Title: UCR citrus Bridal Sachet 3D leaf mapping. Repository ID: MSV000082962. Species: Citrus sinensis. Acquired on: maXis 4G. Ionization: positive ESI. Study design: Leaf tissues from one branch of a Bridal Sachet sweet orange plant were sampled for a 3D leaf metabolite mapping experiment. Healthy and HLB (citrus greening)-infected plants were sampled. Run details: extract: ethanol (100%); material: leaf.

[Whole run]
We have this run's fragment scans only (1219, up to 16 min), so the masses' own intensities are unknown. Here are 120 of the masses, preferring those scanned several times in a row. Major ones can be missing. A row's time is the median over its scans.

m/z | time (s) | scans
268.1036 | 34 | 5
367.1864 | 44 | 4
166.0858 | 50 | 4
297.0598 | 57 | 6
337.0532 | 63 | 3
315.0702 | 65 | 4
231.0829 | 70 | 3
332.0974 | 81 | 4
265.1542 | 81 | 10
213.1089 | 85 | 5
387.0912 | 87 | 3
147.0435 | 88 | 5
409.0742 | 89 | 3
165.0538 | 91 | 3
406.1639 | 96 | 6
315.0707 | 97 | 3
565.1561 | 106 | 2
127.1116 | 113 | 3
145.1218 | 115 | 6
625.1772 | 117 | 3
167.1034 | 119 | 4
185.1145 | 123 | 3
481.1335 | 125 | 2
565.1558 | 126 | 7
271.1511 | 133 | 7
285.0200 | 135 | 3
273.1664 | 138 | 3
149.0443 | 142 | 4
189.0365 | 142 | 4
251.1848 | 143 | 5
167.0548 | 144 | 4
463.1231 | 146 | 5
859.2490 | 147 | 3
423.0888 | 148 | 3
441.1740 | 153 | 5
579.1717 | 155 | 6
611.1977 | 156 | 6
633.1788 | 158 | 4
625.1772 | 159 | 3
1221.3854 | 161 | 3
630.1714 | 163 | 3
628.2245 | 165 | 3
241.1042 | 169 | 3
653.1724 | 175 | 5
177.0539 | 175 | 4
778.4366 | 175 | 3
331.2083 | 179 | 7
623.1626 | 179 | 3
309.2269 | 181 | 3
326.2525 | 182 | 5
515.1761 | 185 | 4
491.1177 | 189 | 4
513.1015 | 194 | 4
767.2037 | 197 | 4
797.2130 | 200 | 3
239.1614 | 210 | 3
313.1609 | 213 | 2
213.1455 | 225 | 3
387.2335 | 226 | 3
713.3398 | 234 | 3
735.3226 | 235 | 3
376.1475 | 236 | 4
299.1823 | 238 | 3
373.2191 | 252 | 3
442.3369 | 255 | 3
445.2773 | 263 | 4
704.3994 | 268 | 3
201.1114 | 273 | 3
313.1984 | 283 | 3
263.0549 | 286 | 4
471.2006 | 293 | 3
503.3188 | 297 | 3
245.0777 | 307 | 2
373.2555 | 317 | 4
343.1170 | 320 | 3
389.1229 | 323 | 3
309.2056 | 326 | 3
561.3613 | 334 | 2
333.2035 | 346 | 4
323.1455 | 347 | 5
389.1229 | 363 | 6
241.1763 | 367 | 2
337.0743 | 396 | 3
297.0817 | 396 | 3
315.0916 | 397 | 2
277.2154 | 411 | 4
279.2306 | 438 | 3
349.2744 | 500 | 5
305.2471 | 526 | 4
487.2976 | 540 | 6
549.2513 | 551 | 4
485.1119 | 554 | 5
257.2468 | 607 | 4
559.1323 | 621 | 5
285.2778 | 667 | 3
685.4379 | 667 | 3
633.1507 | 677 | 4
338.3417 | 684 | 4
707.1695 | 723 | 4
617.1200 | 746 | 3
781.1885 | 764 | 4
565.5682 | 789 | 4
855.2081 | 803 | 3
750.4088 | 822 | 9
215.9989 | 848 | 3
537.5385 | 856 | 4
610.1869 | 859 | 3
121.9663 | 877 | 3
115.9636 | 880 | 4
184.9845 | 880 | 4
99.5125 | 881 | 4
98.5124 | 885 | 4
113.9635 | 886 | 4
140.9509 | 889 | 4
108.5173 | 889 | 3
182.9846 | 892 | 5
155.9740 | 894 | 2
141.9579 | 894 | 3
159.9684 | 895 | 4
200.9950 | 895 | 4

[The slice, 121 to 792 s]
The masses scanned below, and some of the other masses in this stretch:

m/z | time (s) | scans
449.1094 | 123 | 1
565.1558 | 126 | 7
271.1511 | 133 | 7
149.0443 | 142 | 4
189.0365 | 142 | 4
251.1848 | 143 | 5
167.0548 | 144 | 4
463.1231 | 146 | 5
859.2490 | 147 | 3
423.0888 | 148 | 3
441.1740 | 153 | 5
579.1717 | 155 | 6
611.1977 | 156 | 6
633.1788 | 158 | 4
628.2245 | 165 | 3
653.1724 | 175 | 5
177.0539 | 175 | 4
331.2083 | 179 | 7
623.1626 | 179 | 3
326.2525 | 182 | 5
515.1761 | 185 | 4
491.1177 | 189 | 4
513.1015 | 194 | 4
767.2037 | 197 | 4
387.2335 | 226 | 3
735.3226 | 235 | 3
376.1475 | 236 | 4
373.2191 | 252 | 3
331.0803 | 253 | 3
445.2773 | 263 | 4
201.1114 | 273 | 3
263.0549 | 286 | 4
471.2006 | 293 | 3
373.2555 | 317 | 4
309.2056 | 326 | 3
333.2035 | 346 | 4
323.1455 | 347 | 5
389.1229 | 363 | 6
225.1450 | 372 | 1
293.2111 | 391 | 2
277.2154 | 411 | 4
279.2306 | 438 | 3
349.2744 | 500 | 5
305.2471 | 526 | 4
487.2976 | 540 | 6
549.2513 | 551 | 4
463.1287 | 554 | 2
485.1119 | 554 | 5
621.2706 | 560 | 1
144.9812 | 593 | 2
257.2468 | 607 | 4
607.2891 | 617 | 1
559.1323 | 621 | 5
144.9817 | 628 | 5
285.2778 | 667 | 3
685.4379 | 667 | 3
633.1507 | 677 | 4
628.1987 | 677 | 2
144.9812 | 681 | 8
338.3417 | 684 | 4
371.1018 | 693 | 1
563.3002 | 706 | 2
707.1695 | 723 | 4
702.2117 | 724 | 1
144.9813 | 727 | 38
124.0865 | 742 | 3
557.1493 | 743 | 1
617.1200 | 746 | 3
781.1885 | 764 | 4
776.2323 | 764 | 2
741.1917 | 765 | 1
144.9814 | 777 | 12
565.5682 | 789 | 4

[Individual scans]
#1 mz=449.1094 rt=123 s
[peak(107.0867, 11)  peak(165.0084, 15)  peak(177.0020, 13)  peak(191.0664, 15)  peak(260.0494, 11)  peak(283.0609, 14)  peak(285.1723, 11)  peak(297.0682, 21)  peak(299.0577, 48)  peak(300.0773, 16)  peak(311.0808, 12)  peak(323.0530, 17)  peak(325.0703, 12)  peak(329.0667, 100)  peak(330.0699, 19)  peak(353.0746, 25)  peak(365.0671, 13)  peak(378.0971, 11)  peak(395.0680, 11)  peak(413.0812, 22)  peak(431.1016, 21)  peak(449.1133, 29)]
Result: Composition C21H21O11+; not identified further. (p = 0.91).
Annotated peaks:
m/z 413.0812 C21H17O9+ (loss of 2 H2O)
m/z 365.0671 C20H13O7+
m/z 329.0667 C17H13O7+ (loss of C4H8O4)
m/z 325.0703 C18H13O6+ (loss of C3H8O5)
m/z 323.0530 C18H11O6+
m/z 299.0577 C9H15O11+ (loss of C12H6)
m/z 283.0609 C16H11O5+ (loss of C5H10O6)
m/z 177.0020 C5H5O7+

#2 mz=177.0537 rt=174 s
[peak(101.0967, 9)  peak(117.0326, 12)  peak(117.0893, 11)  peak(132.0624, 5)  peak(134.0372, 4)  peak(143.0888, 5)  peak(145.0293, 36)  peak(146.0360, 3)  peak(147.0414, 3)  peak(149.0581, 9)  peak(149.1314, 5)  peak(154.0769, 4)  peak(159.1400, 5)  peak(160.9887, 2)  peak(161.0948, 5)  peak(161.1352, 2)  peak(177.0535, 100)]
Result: Composition C10H9O3+; not identified further. May be an in-source fragment. (p = 0.93).
Annotated peaks:
m/z 177.0535 C10H9O3+ precursor
m/z 149.0581 C9H9O2+ (loss of CO)
m/z 145.0293 C9H5O2+ (loss of CH4O)
m/z 117.0326 C8H5O+ (loss of C2H4O2)

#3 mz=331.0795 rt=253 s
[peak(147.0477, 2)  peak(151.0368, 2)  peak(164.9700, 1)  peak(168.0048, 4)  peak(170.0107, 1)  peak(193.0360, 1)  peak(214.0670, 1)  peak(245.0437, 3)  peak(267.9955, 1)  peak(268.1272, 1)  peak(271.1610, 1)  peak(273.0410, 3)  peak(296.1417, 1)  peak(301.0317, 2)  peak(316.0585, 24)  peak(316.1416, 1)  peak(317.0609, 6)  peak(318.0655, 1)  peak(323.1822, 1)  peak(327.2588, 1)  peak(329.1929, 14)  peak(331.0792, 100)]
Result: Composition C17H15O7+; not identified further. (p = 0.92).
Annotated peaks:
m/z 331.0792 C17H15O7+ precursor
m/z 301.0317 C15H9O7+ (loss of C2H6)
m/z 273.0410 C14H9O6+ (loss of C3H6O)
m/z 245.0437 C13H9O5+ (loss of C4H6O2)

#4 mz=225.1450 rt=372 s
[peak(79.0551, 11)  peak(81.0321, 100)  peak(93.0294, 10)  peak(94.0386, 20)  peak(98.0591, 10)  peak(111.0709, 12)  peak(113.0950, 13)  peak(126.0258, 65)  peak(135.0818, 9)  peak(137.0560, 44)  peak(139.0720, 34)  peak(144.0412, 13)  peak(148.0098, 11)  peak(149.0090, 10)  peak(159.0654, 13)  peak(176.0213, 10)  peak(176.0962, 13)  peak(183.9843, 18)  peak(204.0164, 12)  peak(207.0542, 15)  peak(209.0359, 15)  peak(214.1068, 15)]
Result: Ion C11H22NaO3+, likely [M+Na]+ of C11H22O3; structure open. Another ion of the same compound would help confirm this. (p = 0.91).
Annotated peaks:
m/z 139.0720 C6H12NaO2+ (loss of C5H10O)
m/z 137.0560 C6H10NaO2+ (loss of C5H12O)
m/z 113.0950 C7H13O+ (loss of C4H9NaO2)
m/z 93.0294 C4H6NaO+ (loss of C7H16O2)
m/z 79.0551 C6H7+

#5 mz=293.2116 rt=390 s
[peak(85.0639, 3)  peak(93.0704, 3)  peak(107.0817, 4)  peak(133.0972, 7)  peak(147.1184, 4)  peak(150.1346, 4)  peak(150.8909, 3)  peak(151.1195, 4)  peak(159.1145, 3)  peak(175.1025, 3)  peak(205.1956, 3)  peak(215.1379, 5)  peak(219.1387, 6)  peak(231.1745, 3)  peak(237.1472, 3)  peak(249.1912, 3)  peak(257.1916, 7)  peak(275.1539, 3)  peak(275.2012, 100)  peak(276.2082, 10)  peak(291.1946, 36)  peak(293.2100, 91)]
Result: Composition C18H29O3+; not identified further. (p = 0.99).
Annotated peaks:
m/z 293.2100 C18H29O3+ precursor
m/z 275.2012 C18H27O2+ (loss of H2O)
m/z 257.1916 C18H25O+ (loss of 2 H2O)
m/z 219.1387 C14H19O2+ (loss of C4H10O)

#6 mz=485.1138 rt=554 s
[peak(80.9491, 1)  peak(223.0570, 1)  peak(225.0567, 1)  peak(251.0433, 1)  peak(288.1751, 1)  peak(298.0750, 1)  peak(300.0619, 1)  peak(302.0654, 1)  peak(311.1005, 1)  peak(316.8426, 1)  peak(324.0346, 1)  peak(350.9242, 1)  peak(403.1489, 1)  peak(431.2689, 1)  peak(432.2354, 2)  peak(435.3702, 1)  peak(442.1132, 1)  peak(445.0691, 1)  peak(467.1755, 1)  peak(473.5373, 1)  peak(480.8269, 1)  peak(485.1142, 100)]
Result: Tentative composition C23H21F3N2NaO3S+. Another ion of the same compound would help confirm this.

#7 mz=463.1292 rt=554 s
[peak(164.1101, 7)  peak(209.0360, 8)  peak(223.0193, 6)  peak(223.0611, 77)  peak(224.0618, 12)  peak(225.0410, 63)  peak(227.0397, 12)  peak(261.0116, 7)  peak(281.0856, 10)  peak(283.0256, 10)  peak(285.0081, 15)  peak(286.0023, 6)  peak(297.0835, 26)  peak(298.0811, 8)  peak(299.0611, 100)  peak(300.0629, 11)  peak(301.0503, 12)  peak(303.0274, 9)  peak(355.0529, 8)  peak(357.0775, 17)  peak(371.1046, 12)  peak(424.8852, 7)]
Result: Reads as siloxane background ion. (p = 0.79)

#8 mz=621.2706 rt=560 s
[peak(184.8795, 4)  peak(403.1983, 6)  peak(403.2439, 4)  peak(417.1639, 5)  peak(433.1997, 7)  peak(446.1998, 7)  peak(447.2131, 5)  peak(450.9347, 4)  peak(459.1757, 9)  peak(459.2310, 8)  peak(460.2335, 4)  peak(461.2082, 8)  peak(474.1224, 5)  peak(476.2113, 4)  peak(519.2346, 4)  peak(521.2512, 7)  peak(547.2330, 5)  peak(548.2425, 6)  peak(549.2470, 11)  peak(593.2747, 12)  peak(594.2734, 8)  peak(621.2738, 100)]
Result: Losses from the precursor: CO to 593.2747.

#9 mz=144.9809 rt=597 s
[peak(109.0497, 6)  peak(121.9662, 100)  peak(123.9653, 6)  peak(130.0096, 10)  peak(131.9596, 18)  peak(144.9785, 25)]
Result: Reads as inorganic or metal-containing ion. (p = 0.80)

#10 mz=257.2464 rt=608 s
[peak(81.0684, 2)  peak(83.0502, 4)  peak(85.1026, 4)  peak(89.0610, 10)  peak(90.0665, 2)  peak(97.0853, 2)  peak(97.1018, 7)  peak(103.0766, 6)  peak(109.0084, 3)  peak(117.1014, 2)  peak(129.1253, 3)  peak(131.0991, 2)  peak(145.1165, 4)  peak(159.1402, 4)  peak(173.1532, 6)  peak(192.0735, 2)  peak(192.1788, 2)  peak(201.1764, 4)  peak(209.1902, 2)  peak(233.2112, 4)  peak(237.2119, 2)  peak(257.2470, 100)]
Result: Ion C16H33O2+, likely [M+H]+ of C16H32O2; structure open.

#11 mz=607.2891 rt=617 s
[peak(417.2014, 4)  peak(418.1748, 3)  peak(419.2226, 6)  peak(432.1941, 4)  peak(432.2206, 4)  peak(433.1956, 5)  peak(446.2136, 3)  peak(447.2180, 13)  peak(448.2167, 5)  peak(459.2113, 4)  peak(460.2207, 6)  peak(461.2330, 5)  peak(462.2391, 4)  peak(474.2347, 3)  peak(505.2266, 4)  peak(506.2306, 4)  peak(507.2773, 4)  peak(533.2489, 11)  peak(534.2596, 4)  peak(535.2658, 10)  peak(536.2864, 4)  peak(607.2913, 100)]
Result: Ion C36H39N4O5+, likely [M+H]+ of C36H38N4O5; structure open. (p = 0.77).
Annotated peaks:
m/z 607.2913 C36H39N4O5+ precursor
m/z 536.2864 C34H38N3O3+ (loss of C2HNO2)
m/z 535.2658 C33H35N4O3+ (loss of C3H4O2)
m/z 534.2596 C35H36NO4+ (loss of CH3N3O)
m/z 533.2489 C33H33N4O3+ (loss of C3H6O2)
m/z 507.2773 C32H35N4O2+ (loss of C4H4O3)
m/z 506.2306 C33H32NO4+ (loss of C3H7N3O)
m/z 474.2347 C28H32N3O4+ (loss of C8H7NO)
m/z 461.2330 C30H29N4O+ (loss of C6H10O4)
m/z 460.2207 C27H30N3O4+ (loss of C9H9NO)
m/z 459.2113 C29H31O5+ (loss of C7H8N4)
m/z 446.2136 C31H28NO2+ (loss of C5H11N3O3)
m/z 417.2014 C27H29O4+ (loss of C9H10N4O)

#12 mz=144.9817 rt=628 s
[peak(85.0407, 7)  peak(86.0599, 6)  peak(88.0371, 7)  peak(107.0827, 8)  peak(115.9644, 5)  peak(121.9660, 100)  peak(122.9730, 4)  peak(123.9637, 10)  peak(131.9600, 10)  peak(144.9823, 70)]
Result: Reads as inorganic or metal-containing ion. (p = 0.80)

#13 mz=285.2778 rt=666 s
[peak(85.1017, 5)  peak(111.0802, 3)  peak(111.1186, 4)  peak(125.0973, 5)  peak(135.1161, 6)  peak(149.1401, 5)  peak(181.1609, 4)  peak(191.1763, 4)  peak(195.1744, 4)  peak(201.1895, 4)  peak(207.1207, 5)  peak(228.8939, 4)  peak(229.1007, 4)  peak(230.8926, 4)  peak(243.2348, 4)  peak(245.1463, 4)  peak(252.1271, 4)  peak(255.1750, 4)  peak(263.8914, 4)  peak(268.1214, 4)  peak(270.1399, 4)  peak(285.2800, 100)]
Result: Tentative composition C18H37O2+.

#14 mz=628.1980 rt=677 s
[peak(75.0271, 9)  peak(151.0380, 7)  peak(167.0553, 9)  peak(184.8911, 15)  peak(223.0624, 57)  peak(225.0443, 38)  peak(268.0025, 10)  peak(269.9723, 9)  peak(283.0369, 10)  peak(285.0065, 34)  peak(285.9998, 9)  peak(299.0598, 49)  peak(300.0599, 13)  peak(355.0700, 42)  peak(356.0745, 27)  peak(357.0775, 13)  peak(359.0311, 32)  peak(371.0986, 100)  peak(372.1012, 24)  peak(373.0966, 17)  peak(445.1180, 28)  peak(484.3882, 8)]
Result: Reads as siloxane background ion. (p = 0.95)

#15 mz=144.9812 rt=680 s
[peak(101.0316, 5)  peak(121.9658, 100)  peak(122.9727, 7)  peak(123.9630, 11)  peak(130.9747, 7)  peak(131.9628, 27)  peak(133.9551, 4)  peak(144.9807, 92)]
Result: Reads as inorganic or metal-containing ion. (p = 0.80)

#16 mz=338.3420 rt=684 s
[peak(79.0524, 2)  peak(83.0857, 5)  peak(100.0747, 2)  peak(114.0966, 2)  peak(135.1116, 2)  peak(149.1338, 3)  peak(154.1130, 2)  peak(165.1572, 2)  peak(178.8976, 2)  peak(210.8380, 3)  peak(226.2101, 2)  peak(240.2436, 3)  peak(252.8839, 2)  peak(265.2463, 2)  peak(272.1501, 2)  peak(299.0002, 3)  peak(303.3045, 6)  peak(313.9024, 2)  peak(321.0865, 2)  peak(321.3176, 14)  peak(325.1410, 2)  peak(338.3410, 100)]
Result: Tentative composition C22H44NO+.

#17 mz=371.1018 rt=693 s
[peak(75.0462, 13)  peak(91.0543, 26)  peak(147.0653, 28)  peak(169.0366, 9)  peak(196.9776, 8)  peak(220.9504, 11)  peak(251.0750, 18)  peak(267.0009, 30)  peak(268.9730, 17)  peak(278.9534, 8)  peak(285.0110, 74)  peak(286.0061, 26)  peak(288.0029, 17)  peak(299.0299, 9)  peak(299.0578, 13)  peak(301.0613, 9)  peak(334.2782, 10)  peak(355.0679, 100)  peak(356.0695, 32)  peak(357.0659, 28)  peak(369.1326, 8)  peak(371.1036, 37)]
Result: Reads as siloxane background ion. (p = 0.95)

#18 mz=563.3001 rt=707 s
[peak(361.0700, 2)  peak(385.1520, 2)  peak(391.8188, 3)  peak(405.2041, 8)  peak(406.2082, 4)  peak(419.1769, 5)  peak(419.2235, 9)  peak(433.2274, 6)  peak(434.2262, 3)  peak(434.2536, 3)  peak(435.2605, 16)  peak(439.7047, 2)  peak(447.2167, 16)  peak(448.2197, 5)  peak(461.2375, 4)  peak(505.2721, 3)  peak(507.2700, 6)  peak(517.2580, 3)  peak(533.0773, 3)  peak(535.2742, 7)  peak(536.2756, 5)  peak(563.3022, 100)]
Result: Losses from the precursor: C2H6O to 517.2580, C5H7NO3 to 434.2536.

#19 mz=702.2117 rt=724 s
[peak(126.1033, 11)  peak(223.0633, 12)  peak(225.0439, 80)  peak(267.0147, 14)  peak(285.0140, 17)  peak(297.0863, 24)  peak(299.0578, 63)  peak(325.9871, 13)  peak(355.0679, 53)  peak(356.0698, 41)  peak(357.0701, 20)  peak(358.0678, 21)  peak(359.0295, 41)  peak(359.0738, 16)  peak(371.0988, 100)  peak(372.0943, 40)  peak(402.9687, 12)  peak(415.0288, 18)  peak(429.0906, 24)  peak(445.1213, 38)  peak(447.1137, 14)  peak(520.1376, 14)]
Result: Reads as siloxane background ion. A better scan would help confirm this. (p = 0.93)

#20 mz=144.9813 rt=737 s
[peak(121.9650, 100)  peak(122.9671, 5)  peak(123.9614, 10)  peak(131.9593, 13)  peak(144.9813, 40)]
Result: Reads as inorganic or metal-containing ion. (p = 0.80)

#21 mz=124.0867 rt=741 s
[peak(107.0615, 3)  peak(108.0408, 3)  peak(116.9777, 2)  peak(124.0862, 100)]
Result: Ion C6H10N3+, likely [M+H]+ of C6H9N3; structure open.

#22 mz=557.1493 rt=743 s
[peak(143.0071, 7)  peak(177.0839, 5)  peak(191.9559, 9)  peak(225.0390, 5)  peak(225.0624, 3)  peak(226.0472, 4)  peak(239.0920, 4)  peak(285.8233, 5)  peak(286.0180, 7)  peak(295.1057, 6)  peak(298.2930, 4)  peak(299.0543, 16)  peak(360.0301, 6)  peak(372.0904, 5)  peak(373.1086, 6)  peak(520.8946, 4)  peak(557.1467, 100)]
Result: No annotation.

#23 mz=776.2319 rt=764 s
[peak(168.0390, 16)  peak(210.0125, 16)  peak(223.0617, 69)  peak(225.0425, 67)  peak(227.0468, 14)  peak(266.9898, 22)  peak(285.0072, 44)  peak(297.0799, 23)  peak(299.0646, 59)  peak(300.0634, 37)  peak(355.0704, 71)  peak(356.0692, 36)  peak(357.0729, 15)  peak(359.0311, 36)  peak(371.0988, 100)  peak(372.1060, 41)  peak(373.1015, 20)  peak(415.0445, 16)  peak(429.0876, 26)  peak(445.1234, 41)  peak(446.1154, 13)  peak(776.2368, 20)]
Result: Reads as siloxane background ion. (p = 0.95)

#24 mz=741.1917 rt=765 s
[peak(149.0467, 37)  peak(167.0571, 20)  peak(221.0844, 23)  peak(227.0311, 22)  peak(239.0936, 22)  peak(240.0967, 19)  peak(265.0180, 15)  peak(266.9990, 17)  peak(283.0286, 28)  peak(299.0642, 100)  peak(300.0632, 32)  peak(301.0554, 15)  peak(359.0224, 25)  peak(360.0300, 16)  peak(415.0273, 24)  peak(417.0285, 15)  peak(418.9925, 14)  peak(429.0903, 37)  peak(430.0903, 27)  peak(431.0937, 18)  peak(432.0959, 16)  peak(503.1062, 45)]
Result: Reads as siloxane background ion. A better scan would help confirm this. (p = 0.93)

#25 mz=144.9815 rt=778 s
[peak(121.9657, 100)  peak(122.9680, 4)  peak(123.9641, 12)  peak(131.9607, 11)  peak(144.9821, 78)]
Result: Reads as inorganic or metal-containing ion. (p = 0.80)

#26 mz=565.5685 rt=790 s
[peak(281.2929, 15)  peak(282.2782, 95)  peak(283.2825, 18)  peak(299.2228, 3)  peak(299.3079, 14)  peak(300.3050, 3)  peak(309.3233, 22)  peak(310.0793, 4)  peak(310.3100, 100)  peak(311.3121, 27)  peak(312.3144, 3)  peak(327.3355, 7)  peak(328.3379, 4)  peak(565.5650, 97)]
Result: Likely N-[2-(hexadecanoylamino)ethyl]octadecanamide, CCCCCCCCCCCCCCCCCC(=O)NCCNC(=O)CCCCCCCCCCCCCCC or a close isomer (C36H72N2O2, [M+H]+). (p = 0.72).
Annotated peaks:
m/z 565.5650 C36H73N2O2+ precursor
m/z 327.3355 C20H43N2O+
m/z 310.3100 C20H40NO+
m/z 309.3233 C20H41N2+
m/z 282.2782 C18H36NO+
m/z 281.2929 C18H37N2+

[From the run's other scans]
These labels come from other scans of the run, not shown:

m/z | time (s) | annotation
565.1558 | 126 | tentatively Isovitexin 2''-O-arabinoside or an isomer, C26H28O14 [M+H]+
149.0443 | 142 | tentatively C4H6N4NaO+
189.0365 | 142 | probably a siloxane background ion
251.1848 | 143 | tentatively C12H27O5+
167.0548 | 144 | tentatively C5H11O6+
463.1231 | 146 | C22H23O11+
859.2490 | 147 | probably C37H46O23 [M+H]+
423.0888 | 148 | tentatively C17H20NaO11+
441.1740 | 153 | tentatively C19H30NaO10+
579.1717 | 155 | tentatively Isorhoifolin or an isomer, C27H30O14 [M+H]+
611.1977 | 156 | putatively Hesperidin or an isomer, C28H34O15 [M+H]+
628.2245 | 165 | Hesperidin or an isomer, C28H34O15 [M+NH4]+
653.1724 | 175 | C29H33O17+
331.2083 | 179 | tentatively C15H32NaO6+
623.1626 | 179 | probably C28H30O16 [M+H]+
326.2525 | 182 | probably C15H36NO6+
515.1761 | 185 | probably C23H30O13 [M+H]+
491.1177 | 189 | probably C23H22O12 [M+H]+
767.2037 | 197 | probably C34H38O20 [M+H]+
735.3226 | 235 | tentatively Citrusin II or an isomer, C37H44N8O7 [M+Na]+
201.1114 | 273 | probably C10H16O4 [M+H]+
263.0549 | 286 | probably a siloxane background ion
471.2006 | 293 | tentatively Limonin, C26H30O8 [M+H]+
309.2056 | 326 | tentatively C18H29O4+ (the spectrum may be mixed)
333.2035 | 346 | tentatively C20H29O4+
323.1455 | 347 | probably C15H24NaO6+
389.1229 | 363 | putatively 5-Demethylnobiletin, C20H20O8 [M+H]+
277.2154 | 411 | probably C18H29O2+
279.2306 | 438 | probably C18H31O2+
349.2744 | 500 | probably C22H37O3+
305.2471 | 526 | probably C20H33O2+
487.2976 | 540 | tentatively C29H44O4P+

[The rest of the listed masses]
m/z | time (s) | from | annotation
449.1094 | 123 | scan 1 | C21H21O11+
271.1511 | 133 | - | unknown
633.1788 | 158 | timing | probably [M+Na]+ of the molecule that gives 611.1977 (putatively Hesperidin or an isomer)
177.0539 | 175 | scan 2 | C10H9O3+
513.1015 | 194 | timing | probably [M+Na]+ of the molecule that gives 491.1177 (C23H22O12)
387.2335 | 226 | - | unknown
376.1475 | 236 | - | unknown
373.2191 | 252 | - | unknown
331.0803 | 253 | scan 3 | C17H15O7+
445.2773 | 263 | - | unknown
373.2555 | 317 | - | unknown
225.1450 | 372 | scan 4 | probably C11H22O3 [M+Na]+
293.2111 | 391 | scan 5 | C18H29O3+
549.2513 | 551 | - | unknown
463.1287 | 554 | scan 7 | probably a siloxane background ion
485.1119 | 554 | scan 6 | tentatively C23H21F3N2NaO3S+
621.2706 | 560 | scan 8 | unknown
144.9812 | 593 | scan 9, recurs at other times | probably an inorganic or metal-containing ion (perhaps background, or a peak's tail)
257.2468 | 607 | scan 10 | probably C16H32O2 [M+H]+
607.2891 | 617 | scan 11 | probably C36H38N4O5 [M+H]+
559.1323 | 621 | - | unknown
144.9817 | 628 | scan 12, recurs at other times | probably an inorganic or metal-containing ion (perhaps background, or a peak's tail)
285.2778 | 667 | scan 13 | tentatively C18H37O2+
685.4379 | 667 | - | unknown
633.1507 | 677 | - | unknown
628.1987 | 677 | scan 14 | probably a siloxane background ion
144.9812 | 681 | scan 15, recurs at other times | probably an inorganic or metal-containing ion (perhaps background, or a peak's tail)
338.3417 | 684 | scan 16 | tentatively C22H44NO+
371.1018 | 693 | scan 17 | probably a siloxane background ion
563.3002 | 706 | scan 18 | unknown
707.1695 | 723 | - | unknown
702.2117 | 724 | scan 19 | probably a siloxane background ion
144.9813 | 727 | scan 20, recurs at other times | probably an inorganic or metal-containing ion (perhaps background, or a peak's tail)
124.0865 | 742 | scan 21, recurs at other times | probably C6H9N3 [M+H]+ (perhaps background, or a peak's tail)
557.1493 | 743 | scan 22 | unknown
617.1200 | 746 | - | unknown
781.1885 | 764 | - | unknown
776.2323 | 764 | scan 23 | probably a siloxane background ion
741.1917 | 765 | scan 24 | probably a siloxane background ion
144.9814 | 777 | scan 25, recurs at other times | probably an inorganic or metal-containing ion (perhaps background, or a peak's tail)
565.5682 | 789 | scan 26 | likely N-[2-(hexadecanoylamino)ethyl]octadecanamide or an isomer, C36H72N2O2 [M+H]+, usually a lab contaminant

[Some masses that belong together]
- At 156 s, 2 masses probably come from one molecule, putatively Hesperidin or an isomer (C28H34O15): 611.1977 [M+H]+ and 633.1788 [M+Na]+.
- At 189 s, 2 masses probably come from one molecule, C23H22O12: 491.1177 [M+H]+ and 513.1015 [M+Na]+.